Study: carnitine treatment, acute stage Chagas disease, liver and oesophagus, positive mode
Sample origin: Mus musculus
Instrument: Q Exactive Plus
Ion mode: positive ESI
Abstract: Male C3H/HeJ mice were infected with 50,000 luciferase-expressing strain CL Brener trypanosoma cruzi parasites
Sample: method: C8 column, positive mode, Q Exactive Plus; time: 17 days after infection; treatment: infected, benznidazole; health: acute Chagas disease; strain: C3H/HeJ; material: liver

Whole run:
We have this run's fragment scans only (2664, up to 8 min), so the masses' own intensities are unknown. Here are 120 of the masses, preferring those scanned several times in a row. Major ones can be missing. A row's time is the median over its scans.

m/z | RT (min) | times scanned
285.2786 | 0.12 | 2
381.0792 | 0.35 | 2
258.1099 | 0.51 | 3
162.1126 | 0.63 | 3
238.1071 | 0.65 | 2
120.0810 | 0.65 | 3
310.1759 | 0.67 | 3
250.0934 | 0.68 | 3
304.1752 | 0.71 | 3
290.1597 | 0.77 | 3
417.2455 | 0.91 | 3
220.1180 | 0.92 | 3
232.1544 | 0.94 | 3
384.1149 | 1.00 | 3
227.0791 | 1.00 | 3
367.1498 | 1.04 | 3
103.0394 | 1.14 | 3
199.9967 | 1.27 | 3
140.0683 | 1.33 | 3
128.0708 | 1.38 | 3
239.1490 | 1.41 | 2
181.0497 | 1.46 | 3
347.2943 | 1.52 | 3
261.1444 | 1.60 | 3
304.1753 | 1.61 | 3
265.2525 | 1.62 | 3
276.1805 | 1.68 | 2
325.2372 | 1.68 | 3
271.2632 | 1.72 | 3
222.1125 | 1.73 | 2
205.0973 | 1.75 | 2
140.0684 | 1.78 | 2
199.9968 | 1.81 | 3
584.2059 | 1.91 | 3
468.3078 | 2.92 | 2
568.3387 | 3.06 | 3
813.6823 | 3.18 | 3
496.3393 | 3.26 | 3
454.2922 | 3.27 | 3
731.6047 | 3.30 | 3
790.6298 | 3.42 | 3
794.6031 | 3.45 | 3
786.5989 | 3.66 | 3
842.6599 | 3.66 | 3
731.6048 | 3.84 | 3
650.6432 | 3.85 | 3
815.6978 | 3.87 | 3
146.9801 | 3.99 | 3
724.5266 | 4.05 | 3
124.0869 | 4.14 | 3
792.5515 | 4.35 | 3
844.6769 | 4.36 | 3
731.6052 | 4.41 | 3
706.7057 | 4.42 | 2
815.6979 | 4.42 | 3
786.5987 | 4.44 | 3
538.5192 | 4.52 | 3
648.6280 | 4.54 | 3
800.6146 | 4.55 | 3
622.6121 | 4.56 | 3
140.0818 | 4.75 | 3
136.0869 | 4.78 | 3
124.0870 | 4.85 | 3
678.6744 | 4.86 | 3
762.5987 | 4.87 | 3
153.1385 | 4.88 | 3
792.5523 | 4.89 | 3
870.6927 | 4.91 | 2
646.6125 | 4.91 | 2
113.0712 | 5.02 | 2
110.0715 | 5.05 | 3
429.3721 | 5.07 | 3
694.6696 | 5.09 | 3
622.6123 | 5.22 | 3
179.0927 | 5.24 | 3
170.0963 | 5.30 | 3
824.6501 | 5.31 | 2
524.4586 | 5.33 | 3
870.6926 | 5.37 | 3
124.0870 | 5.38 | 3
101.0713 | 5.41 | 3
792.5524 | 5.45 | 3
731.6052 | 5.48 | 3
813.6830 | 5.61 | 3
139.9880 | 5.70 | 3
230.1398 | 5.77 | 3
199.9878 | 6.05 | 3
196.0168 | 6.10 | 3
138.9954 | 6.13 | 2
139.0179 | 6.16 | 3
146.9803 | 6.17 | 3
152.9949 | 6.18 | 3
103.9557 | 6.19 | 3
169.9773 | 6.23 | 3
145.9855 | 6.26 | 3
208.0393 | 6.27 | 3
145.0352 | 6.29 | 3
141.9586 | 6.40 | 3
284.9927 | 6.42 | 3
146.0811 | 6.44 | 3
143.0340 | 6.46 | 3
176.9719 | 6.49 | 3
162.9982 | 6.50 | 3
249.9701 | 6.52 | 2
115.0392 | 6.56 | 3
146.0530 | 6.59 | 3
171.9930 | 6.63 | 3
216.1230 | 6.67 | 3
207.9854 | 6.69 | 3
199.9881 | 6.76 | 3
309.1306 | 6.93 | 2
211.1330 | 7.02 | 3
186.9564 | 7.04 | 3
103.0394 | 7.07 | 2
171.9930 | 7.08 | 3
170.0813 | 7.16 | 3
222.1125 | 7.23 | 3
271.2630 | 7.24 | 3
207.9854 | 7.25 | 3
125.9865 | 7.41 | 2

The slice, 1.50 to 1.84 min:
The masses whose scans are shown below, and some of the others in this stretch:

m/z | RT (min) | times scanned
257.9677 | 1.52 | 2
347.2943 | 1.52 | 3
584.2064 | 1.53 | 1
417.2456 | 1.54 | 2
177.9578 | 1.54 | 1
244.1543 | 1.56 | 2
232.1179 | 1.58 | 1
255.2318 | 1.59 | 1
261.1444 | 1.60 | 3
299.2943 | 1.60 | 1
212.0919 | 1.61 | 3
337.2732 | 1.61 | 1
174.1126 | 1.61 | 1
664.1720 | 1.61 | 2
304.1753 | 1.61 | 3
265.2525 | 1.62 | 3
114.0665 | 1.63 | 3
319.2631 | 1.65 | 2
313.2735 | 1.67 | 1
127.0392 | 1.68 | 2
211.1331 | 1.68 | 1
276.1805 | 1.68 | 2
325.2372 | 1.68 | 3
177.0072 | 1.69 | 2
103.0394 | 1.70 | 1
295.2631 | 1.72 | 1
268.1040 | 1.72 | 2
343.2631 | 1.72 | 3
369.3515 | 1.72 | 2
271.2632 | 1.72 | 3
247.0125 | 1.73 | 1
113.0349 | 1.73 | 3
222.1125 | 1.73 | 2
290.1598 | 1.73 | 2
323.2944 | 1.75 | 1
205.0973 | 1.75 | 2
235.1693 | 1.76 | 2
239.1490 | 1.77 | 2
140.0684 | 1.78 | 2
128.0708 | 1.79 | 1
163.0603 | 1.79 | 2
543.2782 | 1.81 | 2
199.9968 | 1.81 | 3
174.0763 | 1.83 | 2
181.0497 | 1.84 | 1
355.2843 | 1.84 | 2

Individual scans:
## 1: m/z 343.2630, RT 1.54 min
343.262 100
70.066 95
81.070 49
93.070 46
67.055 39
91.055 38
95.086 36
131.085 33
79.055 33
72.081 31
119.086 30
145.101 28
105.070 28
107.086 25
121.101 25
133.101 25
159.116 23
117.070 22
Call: Fragments with one fitting formula: 159.116 C12H15+, 145.101 C11H13+, 133.101 C10H13+, 131.085 C10H11+, 121.101 C9H13+, 119.086 C9H11+, 117.070 C9H9+, 107.086 C8H11+, 105.070 C8H9+, 95.086 C7H11+, 93.070 C7H9+, 91.055 C7H7+, 81.070 C6H9+, 79.055 C6H7+, 72.081 C4H10N+, 70.066 C4H8N+, 67.055 C5H7+.

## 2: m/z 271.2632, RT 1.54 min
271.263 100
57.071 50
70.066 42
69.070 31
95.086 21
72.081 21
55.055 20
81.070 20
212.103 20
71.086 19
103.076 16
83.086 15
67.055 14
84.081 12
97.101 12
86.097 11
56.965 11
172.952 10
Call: Fragments with one fitting formula: 103.076 C5H11O2+, 97.101 C7H13+, 83.086 C6H11+, 71.086 C5H11+, 70.066 C4H8N+, 69.070 C5H9+, 67.055 C5H7+, 57.071 C4H9+, 55.055 C4H7+.

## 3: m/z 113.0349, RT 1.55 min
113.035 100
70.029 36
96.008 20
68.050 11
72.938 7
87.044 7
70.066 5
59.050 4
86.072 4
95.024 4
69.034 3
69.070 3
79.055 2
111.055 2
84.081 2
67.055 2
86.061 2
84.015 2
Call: [M+H]+ of C4H4N2O2; best candidate, uncertain: Uracil, O=c1cc[nH]c(=O)[nH]1. Class: Diazines.
Annotated peaks: 70.029 C3H4NO+ (HNCO lost); 95.024 C4H3N2O+ (H2O lost); 96.008 C4H2NO2+ (NH3 lost); 113.035 C4H5N2O2+ (precursor)
Candidates for C4H4N2O2 [M+H]+, with the chance of each: Uracil, O=c1cc[nH]c(=O)[nH]1: 57%; not listed: 43%

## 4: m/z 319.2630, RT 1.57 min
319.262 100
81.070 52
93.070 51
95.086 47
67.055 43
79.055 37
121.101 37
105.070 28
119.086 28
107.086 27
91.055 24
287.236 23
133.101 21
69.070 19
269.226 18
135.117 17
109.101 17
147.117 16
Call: Fragments with one fitting formula: 147.117 C11H15+, 135.117 C10H15+, 133.101 C10H13+, 121.101 C9H13+, 119.086 C9H11+, 109.101 C8H13+, 107.086 C8H11+, 105.070 C8H9+, 95.086 C7H11+, 93.070 C7H9+, 91.055 C7H7+, 81.070 C6H9+, 79.055 C6H7+, 69.070 C5H9+, 67.055 C5H7+.

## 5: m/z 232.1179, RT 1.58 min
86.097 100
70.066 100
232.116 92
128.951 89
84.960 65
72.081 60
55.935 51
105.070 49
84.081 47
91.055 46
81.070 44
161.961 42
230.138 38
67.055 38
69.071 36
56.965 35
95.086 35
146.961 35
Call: Neutral losses: C6H10O5 to 70.066. Fragments with one fitting formula: 95.086 C7H11+, 86.097 C5H12N+, 84.081 C5H10N+, 81.070 C6H9+, 72.081 C4H10N+, 70.066 C4H8N+, 69.071 C5H9+, 67.055 C5H7+.

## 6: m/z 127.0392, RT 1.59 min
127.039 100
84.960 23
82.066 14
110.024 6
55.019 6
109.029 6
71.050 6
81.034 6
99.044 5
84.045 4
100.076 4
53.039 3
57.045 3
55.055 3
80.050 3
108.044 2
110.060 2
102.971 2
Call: Best ion formula, uncertain: C6H7O3+. A better scan would help confirm this.

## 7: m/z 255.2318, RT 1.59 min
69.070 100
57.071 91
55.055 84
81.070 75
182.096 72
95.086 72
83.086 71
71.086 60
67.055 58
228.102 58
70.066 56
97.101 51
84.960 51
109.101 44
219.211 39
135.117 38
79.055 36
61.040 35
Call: Neutral losses: 2 H2O to 219.211. Fragments with one fitting formula: 109.101 C8H13+, 97.101 C7H13+, 95.086 C7H11+, 83.086 C6H11+, 81.070 C6H9+, 71.086 C5H11+, 69.070 C5H9+, 67.055 C5H7+, 57.071 C4H9+, 55.055 C4H7+.

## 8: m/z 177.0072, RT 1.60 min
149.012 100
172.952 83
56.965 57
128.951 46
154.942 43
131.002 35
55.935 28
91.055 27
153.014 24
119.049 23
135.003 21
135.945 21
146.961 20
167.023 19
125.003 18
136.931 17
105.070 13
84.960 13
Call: Reads as iron adduct ion (FeC2H9N4O2+).

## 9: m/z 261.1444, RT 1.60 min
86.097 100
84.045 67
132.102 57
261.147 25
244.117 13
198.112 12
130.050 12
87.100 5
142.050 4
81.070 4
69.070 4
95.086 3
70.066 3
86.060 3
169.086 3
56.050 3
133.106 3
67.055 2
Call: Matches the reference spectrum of gamma-Glutamylleucine. Formula C11H20N2O5, ion [M+H]+, structure CC(C)CC(NC(=O)CCC(N)C(=O)O)C(=O)O. No standard was run, so an isomer is possible. Compound class: Organic acids and derivatives > Carboxylic acids and derivatives.
Annotated peaks: 56.050 C3H6N+; 84.045 C4H6NO+; 86.060 C4H8NO+; 86.097 C5H12N+; 130.050 C5H8NO3+; 132.102 C6H14NO2+; 142.050 C6H8NO3+; 169.086 C9H13O3+ (C2H8N2O2 lost); 198.112 C10H16NO3+ (CH5NO2 lost); 244.117 C11H18NO5+ (NH3 lost); 261.147 C11H21N2O5+ (precursor)

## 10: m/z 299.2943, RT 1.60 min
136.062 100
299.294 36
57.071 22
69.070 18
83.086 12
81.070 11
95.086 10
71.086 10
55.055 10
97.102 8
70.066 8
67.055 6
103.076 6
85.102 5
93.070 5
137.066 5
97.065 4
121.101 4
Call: Likely formula C19H38O2 ([M+H]+, ion C19H39O2+).

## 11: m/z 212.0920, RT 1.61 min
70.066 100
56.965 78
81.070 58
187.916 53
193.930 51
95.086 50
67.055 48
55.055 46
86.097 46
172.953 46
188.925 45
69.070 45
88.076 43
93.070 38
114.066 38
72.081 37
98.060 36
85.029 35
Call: Best ion formula, uncertain: C10H14NO4+. A better scan would help confirm this.
Annotated peaks: 55.055 C4H7+; 67.055 C5H7+; 69.070 C5H9+; 70.066 C4H8N+; 72.081 C4H10N+; 81.070 C6H9+; 85.029 C4H5O2+; 88.076 C4H10NO+; 93.070 C7H9+; 95.086 C7H11+; 98.060 C5H8NO+

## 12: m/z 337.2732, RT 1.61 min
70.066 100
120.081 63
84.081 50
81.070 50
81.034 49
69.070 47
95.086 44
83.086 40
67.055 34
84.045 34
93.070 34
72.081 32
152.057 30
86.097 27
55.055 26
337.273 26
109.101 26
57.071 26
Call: Fragments with one fitting formula: 120.081 C8H10N+, 109.101 C8H13+, 95.086 C7H11+, 93.070 C7H9+, 86.097 C5H12N+, 84.081 C5H10N+, 84.045 C4H6NO+, 83.086 C6H11+, 81.070 C6H9+, 81.034 C5H5O+, 72.081 C4H10N+, 70.066 C4H8N+, 69.070 C5H9+, 67.055 C5H7+, 57.071 C4H9+, 55.055 C4H7+.

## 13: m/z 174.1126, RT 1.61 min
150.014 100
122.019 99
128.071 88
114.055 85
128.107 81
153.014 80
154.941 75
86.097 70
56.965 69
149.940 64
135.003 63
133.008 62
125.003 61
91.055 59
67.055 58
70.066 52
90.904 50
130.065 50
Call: Best ion formula, uncertain: C8H16NO3+. A better scan would help confirm this.

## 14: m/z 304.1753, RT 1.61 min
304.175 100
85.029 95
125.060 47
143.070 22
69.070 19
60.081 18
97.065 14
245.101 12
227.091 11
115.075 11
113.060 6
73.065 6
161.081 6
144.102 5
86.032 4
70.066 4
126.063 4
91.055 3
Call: acylcarnitine; CAR 7:1;O2; C14H25NO6; [M+H]+. The places of the oxygens and of any double bond are not determined.
Annotated peaks: 60.081 C3H10N+; 69.070 C5H9+; 73.065 C4H9O+; 85.029 C4H5O2+; 97.065 C6H9O+; 113.060 C6H9O2+; 115.075 C6H11O2+; 125.060 C7H9O2+; 143.070 C7H11O3+; 144.102 C7H14NO2+; 161.081 C7H13O4+; 227.091 C11H15O5+; 304.175 C14H26NO6+ (precursor)

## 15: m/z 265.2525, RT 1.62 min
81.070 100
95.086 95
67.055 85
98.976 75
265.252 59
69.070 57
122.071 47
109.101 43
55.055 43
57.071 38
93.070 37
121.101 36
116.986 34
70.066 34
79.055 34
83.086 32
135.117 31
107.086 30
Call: Fragments with one fitting formula: 135.117 C10H15+, 121.101 C9H13+, 109.101 C8H13+, 107.086 C8H11+, 95.086 C7H11+, 93.070 C7H9+, 83.086 C6H11+, 81.070 C6H9+, 79.055 C6H7+, 69.070 C5H9+, 67.055 C5H7+, 57.071 C4H9+, 55.055 C4H7+.

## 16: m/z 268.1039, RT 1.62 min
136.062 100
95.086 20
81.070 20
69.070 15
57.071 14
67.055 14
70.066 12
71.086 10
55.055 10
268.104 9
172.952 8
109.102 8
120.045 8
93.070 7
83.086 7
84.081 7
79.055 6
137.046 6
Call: [M+H]+ of C10H13N5O4; a weak lead is Adenosine, Nc1ncnc2c1ncn2C1OC(CO)C(O)C1O or something close to it.
Annotated peaks: 55.055 C4H7+; 57.071 C4H9+; 67.055 C5H7+; 69.070 C5H9+; 70.066 C4H8N+; 71.086 C5H11+; 79.055 C6H7+; 81.070 C6H9+; 83.086 C6H11+; 84.081 C5H10N+; 93.070 C7H9+; 95.086 C7H11+; 120.045 C7H6NO+; 136.062 C5H6N5+; 137.046 C5H5N4O+; 268.104 C10H14N5O4+ (precursor)
Candidates for C10H13N5O4 [M+H]+, with the chance of each: Adenosine, Nc1ncnc2c1ncn2C1OC(CO)C(O)C1O: 19%; 2-(hydroxymethyl)-5-(2-imino-1H-purin-9-yl)oxolane-3,4-diol, N=c1nc2c(c[nH]1)ncn2C1OC(CO)C(O)C1O: 6%; 2-(6-aminopurin-9-yl)oxane-3,4,5-triol, Nc1ncnc2c1ncn2C1OCC(O)C(O)C1O: 3%; not listed: 72%

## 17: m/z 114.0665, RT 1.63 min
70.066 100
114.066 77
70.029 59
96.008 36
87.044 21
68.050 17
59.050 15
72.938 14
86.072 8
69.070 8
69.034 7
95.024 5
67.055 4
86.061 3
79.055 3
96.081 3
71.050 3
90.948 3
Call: Best ion formula, uncertain: C4H8N3O+.

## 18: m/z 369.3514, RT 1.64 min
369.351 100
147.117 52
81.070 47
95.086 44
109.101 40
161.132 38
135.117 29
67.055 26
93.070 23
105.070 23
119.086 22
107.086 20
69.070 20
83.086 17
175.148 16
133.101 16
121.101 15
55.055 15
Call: Level 4: C27H45+.
Annotated peaks: 55.055 C4H7+; 67.055 C5H7+; 69.070 C5H9+; 81.070 C6H9+; 83.086 C6H11+; 93.070 C7H9+; 95.086 C7H11+; 105.070 C8H9+; 107.086 C8H11+; 109.101 C8H13+; 119.086 C9H11+; 121.101 C9H13+; 133.101 C10H13+; 135.117 C10H15+; 147.117 C11H15+; 161.132 C12H17+; 175.148 C13H19+; 369.351 C27H45+ (precursor)

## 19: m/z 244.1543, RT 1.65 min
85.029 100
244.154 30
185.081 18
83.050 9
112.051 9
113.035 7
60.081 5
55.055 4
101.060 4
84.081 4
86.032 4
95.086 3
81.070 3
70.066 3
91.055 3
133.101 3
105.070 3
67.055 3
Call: [M+H]+ of CAR 5:1, C12H21NO4 (rule-based lipid annotation).
Annotated peaks: 55.055 C4H7+; 60.081 C3H10N+; 83.050 C5H7O+; 85.029 C4H5O2+; 101.060 C5H9O2+; 185.081 C9H13O4+ (C3H9N lost); 244.154 C12H22NO4+ (precursor)

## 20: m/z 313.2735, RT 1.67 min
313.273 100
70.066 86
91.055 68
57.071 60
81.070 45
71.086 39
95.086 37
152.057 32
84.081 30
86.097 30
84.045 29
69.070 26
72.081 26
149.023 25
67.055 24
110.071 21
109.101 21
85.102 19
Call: Fragments with one fitting formula: 110.071 C5H8N3+, 109.101 C8H13+, 95.086 C7H11+, 91.055 C7H7+, 86.097 C5H12N+, 85.102 C6H13+, 84.081 C5H10N+, 84.045 C4H6NO+, 81.070 C6H9+, 72.081 C4H10N+, 71.086 C5H11+, 70.066 C4H8N+, 69.070 C5H9+, 67.055 C5H7+, 57.071 C4H9+.

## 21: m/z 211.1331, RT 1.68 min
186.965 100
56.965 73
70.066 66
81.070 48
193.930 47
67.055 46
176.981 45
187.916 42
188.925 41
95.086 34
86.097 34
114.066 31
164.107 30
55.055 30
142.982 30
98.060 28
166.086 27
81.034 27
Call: Fragments with one fitting formula: 95.086 C7H11+, 86.097 C5H12N+, 81.070 C6H9+, 81.034 C5H5O+, 67.055 C5H7+, 55.055 C4H7+.

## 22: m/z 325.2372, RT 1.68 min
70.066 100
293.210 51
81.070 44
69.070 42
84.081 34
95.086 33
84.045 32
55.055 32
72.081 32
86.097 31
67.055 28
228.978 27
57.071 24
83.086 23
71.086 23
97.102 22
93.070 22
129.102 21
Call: Fragments with one fitting formula: 97.102 C7H13+, 95.086 C7H11+, 93.070 C7H9+, 86.097 C5H12N+, 84.081 C5H10N+, 84.045 C4H6NO+, 83.086 C6H11+, 81.070 C6H9+, 72.081 C4H10N+, 71.086 C5H11+, 70.066 C4H8N+, 69.070 C5H9+, 67.055 C5H7+, 57.071 C4H9+, 55.055 C4H7+.

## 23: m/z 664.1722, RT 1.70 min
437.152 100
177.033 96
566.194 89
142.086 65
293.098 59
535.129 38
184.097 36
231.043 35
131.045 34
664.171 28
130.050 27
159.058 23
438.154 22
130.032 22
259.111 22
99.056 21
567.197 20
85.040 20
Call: Fragments with one fitting formula: 130.050 C5H8NO3+, 99.056 C4H7N2O+, 85.040 C3H5N2O+.

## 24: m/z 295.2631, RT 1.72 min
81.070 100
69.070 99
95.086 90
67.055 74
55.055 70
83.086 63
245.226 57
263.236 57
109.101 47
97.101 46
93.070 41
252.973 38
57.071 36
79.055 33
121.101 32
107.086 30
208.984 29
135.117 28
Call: C19H36O3, seen as [M+H-H2O]+: FA 18:1;O methyl ester. Only the carbons, unsaturation and extra oxygens of the chain are known.
Annotated peaks: 55.055 C4H7+; 57.071 C4H9+; 67.055 C5H7+; 69.070 C5H9+; 79.055 C6H7+; 81.070 C6H9+; 83.086 C6H11+; 93.070 C7H9+; 95.086 C7H11+; 97.101 C7H13+; 107.086 C8H11+; 109.101 C8H13+; 121.101 C9H13+; 135.117 C10H15+; 245.226 C18H29+; 263.236 C18H31O+ (CH4O lost)

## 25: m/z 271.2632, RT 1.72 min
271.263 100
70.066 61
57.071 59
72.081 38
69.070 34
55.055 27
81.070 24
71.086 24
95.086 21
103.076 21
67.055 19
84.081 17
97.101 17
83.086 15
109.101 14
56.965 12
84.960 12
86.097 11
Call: Fragments with one fitting formula: 103.076 C5H11O2+, 97.101 C7H13+, 83.086 C6H11+, 71.086 C5H11+, 70.066 C4H8N+, 69.070 C5H9+, 67.055 C5H7+, 57.071 C4H9+, 55.055 C4H7+.

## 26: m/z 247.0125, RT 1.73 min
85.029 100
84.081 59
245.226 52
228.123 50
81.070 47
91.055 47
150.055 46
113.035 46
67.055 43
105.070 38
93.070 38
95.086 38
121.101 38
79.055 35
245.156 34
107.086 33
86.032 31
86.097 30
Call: Fragments with one fitting formula: 113.035 C4H5N2O2+, 85.029 C4H5O2+, 67.055 C5H7+.

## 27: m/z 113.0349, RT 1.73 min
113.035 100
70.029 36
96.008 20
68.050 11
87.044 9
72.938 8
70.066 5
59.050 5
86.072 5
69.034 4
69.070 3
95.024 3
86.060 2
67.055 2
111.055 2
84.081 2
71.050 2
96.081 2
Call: [M+H]+ of C4H4N2O2; best candidate, uncertain: Uracil, O=c1cc[nH]c(=O)[nH]1. Class: Diazines.
Annotated peaks: 70.029 C3H4NO+ (HNCO lost); 95.024 C4H3N2O+ (H2O lost); 96.008 C4H2NO2+ (NH3 lost); 113.035 C4H5N2O2+ (precursor)
Candidates for C4H4N2O2 [M+H]+, with the chance of each: Uracil, O=c1cc[nH]c(=O)[nH]1: 57%; not listed: 43%

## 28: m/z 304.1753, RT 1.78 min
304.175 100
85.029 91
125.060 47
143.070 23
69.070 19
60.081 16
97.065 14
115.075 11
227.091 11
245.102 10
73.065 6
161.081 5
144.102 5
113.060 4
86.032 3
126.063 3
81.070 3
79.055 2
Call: Fragments are those of a acylcarnitine. Mass fits CAR 7:1;O2, C14H25NO6, as [M+H]+. The places of the oxygens and of any double bond are not determined.
Annotated peaks: 60.081 C3H10N+; 69.070 C5H9+; 73.065 C4H9O+; 85.029 C4H5O2+; 97.065 C6H9O+; 113.060 C6H9O2+; 115.075 C6H11O2+; 125.060 C7H9O2+; 143.070 C7H11O3+; 144.102 C7H14NO2+; 161.081 C7H13O4+; 227.091 C11H15O5+; 245.102 C11H17O6+ (C3H9N lost); 304.175 C14H26NO6+ (precursor)

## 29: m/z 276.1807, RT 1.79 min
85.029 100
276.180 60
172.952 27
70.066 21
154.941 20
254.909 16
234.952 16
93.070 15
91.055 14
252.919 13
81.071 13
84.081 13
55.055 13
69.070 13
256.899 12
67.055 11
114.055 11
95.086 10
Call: [M+H]+ of CAR 6:0;O, C13H25NO5 (rule-based lipid annotation).
Annotated peaks: 55.055 C4H7+; 67.055 C5H7+; 69.070 C5H9+; 70.066 C4H8N+; 81.071 C6H9+; 84.081 C5H10N+; 85.029 C4H5O2+; 91.055 C7H7+; 93.070 C7H9+; 95.086 C7H11+; 114.055 C5H8NO2+; 276.180 C13H26NO5+ (precursor)

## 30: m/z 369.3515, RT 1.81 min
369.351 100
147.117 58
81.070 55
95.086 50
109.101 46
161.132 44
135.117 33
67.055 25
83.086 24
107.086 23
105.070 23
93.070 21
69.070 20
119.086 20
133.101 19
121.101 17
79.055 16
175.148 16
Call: Composition C27H45+; not identified further. Class: Steroids and steroid derivatives.
Annotated peaks: 67.055 C5H7+; 69.070 C5H9+; 79.055 C6H7+; 81.070 C6H9+; 83.086 C6H11+; 93.070 C7H9+; 95.086 C7H11+; 105.070 C8H9+; 107.086 C8H11+; 109.101 C8H13+; 119.086 C9H11+; 121.101 C9H13+; 133.101 C10H13+; 135.117 C10H15+; 147.117 C11H15+; 161.132 C12H17+; 175.148 C13H19+; 369.351 C27H45+ (precursor)

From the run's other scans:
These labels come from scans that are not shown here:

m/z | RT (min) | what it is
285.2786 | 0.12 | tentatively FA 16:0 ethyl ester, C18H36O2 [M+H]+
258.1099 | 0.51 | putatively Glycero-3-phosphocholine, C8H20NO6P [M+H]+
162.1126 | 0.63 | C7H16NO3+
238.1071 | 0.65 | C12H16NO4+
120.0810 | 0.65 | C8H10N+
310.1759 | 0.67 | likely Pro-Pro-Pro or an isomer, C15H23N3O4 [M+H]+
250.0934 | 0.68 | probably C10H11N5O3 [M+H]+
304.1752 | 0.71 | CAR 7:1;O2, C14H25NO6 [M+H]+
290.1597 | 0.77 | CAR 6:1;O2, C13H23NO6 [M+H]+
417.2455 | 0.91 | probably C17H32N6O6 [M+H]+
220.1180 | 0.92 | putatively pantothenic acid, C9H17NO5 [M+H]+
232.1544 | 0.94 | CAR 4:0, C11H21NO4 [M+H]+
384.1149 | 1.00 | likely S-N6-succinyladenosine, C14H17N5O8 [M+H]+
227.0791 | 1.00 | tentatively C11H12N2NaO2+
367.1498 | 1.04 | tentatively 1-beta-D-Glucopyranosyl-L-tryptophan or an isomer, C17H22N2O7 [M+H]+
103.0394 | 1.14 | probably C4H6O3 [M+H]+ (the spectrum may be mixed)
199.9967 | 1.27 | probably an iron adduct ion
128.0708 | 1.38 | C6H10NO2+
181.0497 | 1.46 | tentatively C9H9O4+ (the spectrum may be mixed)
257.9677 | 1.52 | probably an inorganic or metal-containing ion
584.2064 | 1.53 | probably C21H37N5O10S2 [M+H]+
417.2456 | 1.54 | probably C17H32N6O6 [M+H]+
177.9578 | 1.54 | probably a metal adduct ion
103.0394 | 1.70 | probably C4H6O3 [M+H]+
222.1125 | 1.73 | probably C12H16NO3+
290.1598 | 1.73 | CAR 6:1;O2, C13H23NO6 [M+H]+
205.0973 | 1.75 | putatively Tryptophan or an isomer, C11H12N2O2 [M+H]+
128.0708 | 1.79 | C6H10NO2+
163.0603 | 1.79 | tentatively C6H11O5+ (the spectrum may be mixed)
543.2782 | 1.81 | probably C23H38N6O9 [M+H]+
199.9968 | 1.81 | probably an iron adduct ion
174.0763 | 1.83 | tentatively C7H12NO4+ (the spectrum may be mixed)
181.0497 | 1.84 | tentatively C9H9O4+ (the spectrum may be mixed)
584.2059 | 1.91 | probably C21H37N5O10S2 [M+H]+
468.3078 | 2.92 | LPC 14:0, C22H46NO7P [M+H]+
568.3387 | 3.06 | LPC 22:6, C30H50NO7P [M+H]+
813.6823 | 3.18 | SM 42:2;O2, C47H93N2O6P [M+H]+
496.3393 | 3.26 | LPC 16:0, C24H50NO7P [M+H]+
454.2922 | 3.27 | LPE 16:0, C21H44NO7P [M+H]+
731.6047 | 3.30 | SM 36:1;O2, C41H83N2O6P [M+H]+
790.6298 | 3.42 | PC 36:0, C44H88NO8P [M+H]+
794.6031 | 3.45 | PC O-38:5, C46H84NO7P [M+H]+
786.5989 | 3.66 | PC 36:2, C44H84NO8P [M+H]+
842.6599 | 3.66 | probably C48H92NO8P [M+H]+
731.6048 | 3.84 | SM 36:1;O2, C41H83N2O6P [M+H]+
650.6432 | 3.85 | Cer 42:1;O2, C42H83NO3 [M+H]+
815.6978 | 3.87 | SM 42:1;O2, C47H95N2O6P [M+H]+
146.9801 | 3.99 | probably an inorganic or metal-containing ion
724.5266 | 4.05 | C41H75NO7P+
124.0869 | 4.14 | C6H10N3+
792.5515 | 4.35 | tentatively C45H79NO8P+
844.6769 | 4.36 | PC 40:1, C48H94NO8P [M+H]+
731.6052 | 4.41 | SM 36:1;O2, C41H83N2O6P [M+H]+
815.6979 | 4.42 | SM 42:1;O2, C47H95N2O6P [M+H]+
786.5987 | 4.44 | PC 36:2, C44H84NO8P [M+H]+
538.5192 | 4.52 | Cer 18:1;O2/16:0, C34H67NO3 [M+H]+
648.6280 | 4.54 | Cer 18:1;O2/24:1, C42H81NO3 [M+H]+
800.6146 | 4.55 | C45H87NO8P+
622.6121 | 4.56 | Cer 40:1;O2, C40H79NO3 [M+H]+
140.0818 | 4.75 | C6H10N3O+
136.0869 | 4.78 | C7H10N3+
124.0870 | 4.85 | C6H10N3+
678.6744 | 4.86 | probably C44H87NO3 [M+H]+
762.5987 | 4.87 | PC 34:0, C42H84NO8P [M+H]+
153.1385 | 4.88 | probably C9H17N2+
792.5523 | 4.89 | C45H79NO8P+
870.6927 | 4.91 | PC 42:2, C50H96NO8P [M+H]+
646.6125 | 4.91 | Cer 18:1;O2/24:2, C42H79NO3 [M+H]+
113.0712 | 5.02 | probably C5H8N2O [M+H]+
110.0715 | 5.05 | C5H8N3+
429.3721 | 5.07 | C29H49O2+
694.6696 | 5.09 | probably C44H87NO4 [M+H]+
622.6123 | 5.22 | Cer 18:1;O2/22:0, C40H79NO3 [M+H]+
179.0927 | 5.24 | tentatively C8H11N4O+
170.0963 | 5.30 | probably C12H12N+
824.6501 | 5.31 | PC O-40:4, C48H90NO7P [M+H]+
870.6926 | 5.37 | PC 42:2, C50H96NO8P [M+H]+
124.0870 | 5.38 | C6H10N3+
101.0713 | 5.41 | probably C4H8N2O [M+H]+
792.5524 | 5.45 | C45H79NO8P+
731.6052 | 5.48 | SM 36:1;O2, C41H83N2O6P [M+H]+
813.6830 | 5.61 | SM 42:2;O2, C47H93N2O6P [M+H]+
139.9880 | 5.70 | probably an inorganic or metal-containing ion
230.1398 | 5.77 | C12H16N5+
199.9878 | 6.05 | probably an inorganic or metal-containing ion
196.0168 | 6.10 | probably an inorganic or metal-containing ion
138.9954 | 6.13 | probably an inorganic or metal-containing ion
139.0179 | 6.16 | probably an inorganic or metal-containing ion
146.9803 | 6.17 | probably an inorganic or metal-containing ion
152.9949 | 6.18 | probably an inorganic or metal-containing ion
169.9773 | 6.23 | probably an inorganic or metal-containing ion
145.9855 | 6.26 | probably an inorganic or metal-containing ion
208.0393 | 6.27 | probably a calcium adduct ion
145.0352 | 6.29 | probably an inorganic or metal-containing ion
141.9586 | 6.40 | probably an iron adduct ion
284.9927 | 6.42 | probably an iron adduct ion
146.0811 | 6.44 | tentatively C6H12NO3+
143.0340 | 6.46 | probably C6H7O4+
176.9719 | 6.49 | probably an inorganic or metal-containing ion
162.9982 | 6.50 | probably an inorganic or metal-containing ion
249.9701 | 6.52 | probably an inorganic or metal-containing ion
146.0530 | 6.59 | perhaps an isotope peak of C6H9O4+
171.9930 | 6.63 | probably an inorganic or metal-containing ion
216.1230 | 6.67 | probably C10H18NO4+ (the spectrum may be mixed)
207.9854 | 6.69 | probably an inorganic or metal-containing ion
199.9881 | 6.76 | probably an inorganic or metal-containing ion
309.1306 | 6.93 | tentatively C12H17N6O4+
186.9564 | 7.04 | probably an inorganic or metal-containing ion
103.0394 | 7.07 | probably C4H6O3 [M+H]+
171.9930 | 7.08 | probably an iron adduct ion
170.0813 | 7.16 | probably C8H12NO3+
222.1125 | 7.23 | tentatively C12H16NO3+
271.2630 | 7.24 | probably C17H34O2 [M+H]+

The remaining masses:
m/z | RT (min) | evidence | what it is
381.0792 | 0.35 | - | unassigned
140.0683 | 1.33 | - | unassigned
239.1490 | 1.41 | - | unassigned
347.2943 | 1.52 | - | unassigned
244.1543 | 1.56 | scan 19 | CAR 5:1, C12H21NO4 [M+H]+
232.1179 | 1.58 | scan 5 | unassigned
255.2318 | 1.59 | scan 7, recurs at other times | unassigned (perhaps background, or a peak's tail)
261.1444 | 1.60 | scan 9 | putatively gamma-Glutamylleucine or an isomer, C11H20N2O5 [M+H]+
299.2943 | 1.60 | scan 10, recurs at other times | probably C19H38O2 [M+H]+ (perhaps background, or a peak's tail)
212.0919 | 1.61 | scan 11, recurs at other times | tentatively C10H14NO4+ (perhaps background, or a peak's tail)
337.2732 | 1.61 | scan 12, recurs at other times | unassigned (perhaps background, or a peak's tail)
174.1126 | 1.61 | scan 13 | tentatively C8H16NO3+
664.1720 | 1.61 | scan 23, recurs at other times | unassigned (perhaps background, or a peak's tail)
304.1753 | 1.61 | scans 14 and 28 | CAR 7:1;O2, C14H25NO6 [M+H]+
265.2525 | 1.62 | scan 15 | unassigned
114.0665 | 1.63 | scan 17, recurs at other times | tentatively C4H8N3O+ (perhaps background, or a peak's tail)
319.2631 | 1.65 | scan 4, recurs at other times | unassigned (perhaps background, or a peak's tail)
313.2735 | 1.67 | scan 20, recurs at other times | unassigned (perhaps background, or a peak's tail)
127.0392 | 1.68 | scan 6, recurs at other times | tentatively C6H7O3+ (perhaps background, or a peak's tail)
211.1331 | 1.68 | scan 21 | unassigned
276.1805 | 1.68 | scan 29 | CAR 6:0;O, C13H25NO5 [M+H]+
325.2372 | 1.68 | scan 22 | unassigned
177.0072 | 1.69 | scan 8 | probably an iron adduct ion
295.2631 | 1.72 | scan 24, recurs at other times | putatively FA 18:1;O methyl ester, C19H36O3 [M+H-H2O]+ (perhaps background, or a peak's tail)
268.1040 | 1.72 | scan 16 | tentatively Adenosine or an isomer, C10H13N5O4 [M+H]+
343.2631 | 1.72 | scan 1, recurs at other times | unassigned (perhaps background, or a peak's tail)
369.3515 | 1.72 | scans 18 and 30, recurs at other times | C27H45+ (perhaps background, or a peak's tail)
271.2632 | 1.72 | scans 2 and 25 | unassigned
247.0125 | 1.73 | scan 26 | unassigned
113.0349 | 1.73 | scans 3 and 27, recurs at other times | tentatively Uracil, C4H4N2O2 [M+H]+ (perhaps background, or a peak's tail)
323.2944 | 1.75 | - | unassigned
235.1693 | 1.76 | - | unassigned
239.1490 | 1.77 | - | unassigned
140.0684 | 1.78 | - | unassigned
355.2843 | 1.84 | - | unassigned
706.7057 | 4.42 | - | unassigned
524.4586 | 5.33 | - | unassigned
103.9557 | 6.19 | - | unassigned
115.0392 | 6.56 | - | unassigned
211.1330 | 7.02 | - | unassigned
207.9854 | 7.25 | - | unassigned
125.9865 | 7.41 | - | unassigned